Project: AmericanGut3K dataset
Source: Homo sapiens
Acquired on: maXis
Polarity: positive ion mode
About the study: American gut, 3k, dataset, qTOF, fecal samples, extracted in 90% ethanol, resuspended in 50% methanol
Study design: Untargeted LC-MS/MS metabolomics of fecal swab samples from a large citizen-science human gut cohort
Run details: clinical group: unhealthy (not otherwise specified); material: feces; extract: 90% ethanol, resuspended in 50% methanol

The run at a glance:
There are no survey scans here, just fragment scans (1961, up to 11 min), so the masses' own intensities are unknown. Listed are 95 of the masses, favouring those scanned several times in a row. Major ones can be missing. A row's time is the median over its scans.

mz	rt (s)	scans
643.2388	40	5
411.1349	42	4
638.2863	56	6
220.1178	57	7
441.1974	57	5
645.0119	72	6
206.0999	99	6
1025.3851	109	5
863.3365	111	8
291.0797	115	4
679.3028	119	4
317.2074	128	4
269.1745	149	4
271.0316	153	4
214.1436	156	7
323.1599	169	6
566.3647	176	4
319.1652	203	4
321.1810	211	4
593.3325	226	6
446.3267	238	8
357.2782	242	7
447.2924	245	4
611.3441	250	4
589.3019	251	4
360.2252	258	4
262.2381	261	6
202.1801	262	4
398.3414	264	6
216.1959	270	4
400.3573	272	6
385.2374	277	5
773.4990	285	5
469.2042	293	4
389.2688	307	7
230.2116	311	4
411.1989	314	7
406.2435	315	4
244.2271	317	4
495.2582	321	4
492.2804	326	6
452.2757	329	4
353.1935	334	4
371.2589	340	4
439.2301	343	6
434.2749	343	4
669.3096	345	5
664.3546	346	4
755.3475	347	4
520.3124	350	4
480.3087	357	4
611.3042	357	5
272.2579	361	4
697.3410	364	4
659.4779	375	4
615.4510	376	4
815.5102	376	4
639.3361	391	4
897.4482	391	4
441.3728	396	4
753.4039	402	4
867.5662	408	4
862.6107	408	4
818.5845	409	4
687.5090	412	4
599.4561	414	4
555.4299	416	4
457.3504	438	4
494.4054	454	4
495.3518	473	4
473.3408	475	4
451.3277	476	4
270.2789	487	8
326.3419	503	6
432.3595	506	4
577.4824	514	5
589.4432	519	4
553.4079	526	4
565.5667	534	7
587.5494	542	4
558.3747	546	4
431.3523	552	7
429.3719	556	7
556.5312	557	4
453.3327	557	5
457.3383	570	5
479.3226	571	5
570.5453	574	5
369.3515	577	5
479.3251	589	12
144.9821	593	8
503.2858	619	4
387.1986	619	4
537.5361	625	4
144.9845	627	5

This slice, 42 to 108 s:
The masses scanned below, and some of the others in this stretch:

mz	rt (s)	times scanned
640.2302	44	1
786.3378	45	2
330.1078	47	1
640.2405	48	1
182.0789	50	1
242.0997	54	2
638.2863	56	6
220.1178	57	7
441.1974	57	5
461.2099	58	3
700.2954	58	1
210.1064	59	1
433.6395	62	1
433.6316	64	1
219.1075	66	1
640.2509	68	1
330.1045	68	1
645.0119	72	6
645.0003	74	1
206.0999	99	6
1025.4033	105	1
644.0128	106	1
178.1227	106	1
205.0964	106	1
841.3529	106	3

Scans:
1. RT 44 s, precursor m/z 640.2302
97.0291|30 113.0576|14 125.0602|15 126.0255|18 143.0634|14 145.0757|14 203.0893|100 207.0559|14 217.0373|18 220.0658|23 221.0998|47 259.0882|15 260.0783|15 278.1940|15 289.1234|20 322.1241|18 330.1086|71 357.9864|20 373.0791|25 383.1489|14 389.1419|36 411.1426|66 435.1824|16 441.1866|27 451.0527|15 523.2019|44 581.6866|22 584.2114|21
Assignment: By mass alone: 145.0757 C9H9N2+, 125.0602 C7H9O2+. No confident formula. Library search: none.

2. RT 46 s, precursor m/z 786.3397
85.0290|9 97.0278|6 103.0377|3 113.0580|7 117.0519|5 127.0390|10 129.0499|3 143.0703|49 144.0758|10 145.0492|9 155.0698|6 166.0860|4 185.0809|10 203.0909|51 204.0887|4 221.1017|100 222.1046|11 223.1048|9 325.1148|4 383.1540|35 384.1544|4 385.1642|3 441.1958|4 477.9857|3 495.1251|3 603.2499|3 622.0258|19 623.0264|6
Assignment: By mass alone: 155.0698 C8H11O3+, 143.0703 C7H11O3+, 127.0390 C6H7O3+. No confident formula. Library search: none.

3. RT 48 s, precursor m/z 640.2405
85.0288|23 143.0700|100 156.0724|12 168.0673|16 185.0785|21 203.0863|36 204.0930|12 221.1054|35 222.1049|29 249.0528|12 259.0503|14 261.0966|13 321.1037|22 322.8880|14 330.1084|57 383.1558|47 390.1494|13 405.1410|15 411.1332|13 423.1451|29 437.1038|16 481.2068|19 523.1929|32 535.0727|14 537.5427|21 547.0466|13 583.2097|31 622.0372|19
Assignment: By mass alone: 143.0700 C7H11O3+, 85.0288 C4H5O2+. No confident formula. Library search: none.

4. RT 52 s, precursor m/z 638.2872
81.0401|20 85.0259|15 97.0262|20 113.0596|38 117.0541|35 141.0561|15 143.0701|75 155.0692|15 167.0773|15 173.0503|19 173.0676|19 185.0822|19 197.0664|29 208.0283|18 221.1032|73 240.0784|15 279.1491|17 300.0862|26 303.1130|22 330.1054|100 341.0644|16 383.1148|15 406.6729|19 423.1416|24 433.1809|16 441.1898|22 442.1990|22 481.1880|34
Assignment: By mass alone: 143.0701 C7H11O3+, 117.0541 C5H9O3+, 113.0596 C6H9O2+. No confident formula. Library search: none.

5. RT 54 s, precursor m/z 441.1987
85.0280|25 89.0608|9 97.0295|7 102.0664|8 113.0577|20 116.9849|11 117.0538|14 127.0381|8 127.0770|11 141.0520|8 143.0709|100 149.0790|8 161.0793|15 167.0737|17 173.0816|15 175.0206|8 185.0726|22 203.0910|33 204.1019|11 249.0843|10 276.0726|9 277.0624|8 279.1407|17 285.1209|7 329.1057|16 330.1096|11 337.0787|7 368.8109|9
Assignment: By mass alone: 117.0538 C5H9O3+, 85.0280 C4H5O2+. No confident formula. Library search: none.

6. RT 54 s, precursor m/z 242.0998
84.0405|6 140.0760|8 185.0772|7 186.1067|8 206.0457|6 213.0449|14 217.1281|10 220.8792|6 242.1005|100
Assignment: The ion is C9H17NNaO5+. This scan alone may not settle the call.

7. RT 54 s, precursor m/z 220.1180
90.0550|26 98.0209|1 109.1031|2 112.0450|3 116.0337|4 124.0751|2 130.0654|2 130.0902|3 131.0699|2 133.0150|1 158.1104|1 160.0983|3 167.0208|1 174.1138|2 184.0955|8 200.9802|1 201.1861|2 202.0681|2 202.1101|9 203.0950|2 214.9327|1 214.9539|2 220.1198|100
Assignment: Precursor loses 2 H2O to 184.0955. By mass alone: 131.0699 C6H11O3+, 116.0337 C4H6NO3+, 90.0550 C3H8NO2+. No confident formula. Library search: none.

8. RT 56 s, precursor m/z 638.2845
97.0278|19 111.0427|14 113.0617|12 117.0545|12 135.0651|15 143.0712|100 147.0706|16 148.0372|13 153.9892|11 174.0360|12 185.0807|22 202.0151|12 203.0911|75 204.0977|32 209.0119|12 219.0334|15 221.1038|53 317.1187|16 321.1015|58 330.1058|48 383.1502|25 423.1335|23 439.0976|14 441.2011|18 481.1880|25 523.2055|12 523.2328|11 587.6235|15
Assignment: By mass alone: 135.0651 C5H11O4+, 117.0545 C5H9O3+. No confident formula. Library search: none.

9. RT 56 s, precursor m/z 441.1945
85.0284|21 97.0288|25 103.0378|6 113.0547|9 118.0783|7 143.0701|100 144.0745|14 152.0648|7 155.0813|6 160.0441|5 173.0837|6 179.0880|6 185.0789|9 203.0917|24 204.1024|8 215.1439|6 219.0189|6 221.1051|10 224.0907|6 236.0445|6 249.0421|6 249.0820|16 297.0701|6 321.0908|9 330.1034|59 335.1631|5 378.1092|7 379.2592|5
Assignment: By mass alone: 155.0813 C7H11N2O2+, 143.0701 C7H11O3+, 97.0288 C5H5O2+, 85.0284 C4H5O2+. No confident formula. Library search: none.

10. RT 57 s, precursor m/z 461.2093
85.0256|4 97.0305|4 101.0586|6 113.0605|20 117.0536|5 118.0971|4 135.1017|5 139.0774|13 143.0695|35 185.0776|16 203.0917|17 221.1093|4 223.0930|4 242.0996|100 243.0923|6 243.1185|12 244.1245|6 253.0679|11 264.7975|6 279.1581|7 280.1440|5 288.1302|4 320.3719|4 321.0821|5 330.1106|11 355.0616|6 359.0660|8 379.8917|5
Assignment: Best ion formula, uncertain: C18H34N2NaO10+. This scan alone may not settle the call. Confidence 0.72.
Fragment ions: 321.0821 C12H17O10+ | 279.1581 C16H23O4+ | 253.0679 C10H14NaO6+ | 243.1185 C7H19N2O7+ | 243.0923 C17H11N2+ | 242.0996 C9H17NNaO5+ | 203.0917 C9H15O5+ | 185.0776 C7H14NaO4+ | 143.0695 C7H11O3+ | 135.1017 C6H15O3+ | 117.0536 C5H9O3+ | 113.0605 C6H9O2+ | 101.0586 C5H9O2+ | 85.0256 C2H6NaO2+

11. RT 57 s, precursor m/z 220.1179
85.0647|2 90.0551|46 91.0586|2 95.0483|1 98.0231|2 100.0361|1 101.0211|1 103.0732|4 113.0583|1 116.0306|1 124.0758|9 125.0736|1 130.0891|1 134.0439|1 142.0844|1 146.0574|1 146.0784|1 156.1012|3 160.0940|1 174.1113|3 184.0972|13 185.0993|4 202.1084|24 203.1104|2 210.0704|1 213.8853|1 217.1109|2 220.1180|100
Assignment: [M+H]+ of C9H17NO5, probably pantothenic acid, CC(C)(CO)C(O)C(=O)NCCC(=O)O. Confidence 0.82.
Fragment ions: 220.1180 precursor | 184.0972 C9H14NO3+ loss of 2 H2O | 174.1113 C8H16NO3+ loss of CH2O2 | 156.1012 C8H14NO2+ loss of CH2O2 + H2O | 124.0758 C7H10NO+ | 98.0231 C4H4NO2+ | 90.0551 C3H8NO2+ | 85.0647 C5H9O+
Ranked candidates for C9H17NO5 [M+H]+: pantothenic acid, CC(C)(CO)C(O)C(=O)NCCC(=O)O: 0.82 | other: 0.18

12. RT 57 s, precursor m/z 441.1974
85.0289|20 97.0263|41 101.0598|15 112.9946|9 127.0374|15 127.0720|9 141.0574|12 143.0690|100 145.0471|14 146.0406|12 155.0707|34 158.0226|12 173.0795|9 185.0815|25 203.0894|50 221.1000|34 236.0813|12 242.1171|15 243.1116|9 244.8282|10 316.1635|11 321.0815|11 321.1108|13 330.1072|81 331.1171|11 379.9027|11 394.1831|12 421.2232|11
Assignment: By mass alone: 155.0707 C8H11O3+, 101.0598 C5H9O2+, 85.0289 C4H5O2+. Ranked ion formulas (unconfirmed): C19H29N4O8+ 0.12. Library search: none.

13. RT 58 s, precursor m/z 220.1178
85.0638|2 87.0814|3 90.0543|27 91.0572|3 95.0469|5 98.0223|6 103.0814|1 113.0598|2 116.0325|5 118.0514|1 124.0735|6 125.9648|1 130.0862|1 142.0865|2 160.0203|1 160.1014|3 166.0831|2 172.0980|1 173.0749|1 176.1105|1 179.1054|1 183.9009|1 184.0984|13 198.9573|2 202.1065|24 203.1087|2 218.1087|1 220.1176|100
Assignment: [M+H]+ of C9H17NO5, probably pantothenic acid, CC(C)(CO)C(O)C(=O)NCCC(=O)O. Confidence 0.87. Class: Organooxygen compounds. This scan alone may not settle the call.
Fragment ions: 220.1176 precursor | 202.1065 C9H16NO4+ loss of H2O | 142.0865 C7H12NO2+ loss of C2H6O3 | 130.0862 C6H12NO2+ loss of C3H6O3 | 113.0598 C6H9O2+ | 90.0543 C3H8NO2+ | 85.0638 C5H9O+
Ranked candidates for C9H17NO5 [M+H]+: pantothenic acid, CC(C)(CO)C(O)C(=O)NCCC(=O)O: 0.87 | other: 0.13

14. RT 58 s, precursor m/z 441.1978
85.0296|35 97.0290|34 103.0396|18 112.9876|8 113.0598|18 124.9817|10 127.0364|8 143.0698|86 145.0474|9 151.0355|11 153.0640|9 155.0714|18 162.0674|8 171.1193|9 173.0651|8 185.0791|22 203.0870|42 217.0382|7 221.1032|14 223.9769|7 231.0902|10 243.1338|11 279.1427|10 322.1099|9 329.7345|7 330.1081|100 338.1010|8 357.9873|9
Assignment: By mass alone: 113.0598 C6H9O2+, 97.0290 C5H5O2+. No confident formula. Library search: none.

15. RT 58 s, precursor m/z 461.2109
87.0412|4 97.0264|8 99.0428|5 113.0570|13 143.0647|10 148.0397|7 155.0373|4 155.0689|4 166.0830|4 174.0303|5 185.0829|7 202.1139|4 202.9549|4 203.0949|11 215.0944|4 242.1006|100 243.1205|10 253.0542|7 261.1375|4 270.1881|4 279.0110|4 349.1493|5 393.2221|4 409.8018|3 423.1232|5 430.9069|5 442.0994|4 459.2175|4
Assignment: Elutes with scan 11, and the two masses fit one molecule, C9H17NO5, as [M+H]+ there and [2M+Na]+ here. That would make the ion C18H34N2NaO10+.
Fragment ions: 393.2221 C17H33N2O8+ loss of CHNaO2 | 349.1493 C15H25O9+ | 253.0542 C8H13O9+ | 243.1205 C10H20NaO5+ | 242.1006 C9H17NNaO5+ | 166.0830 C7H13NNaO2+ | 148.0397 C8H6NO2+ | 113.0570 C4H10NaO2+ | 97.0264 C3H6NaO2+

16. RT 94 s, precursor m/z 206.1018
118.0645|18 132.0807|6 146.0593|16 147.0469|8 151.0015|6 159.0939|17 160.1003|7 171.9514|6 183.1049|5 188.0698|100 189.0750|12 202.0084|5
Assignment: No confident formula. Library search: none.

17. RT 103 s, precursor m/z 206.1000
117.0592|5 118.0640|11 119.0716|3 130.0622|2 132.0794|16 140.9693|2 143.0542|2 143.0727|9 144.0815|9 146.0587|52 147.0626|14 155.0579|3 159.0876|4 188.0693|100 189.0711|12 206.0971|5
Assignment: Best ion formula, uncertain: C11H13N2O2+. What was isolated is the M+1 isotope of that ion.

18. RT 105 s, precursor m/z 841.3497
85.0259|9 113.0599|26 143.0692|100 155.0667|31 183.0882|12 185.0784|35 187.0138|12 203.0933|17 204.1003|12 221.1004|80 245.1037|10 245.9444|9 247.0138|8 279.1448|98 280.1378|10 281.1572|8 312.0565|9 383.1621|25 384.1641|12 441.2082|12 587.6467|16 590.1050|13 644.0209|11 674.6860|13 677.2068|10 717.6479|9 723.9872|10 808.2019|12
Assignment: By mass alone: 113.0599 C6H9O2+. No confident formula. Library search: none.

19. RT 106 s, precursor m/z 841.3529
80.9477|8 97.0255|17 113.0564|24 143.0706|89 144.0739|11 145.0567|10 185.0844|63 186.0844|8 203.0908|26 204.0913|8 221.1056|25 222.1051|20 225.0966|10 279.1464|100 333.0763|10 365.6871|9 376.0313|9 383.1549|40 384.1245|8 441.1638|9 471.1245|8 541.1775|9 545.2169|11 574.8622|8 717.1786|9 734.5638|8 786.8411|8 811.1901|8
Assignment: Best ion formula, uncertain: C33H61O24+. This scan alone may not settle the call.

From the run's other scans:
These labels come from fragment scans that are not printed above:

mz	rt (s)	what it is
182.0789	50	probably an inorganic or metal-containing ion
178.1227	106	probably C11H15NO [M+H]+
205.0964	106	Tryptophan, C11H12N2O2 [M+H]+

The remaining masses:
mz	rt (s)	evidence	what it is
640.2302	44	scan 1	unassigned
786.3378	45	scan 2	unassigned
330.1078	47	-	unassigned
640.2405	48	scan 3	unassigned
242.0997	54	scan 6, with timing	probably [M+Na]+ of the molecule that gives 220.1178 (likely pantothenic acid)
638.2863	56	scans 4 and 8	unassigned
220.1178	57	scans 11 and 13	likely pantothenic acid, C9H17NO5 [M+H]+
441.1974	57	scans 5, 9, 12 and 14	unassigned
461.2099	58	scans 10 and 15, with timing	probably [2M+Na]+ of the molecule that gives 220.1178 (likely pantothenic acid)
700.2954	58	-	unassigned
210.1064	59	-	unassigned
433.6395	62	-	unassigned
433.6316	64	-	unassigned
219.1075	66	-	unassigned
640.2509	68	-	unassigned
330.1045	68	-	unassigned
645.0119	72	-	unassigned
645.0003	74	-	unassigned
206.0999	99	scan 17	perhaps an isotope peak of C11H13N2O2+
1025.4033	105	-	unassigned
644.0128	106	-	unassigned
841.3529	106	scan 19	tentatively C33H61O24+

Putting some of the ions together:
- At 57 s, 3 masses probably come from one molecule, likely pantothenic acid (C9H17NO5): 220.1178 [M+H]+, 242.0997 [M+Na]+ and 461.2099 [2M+Na]+.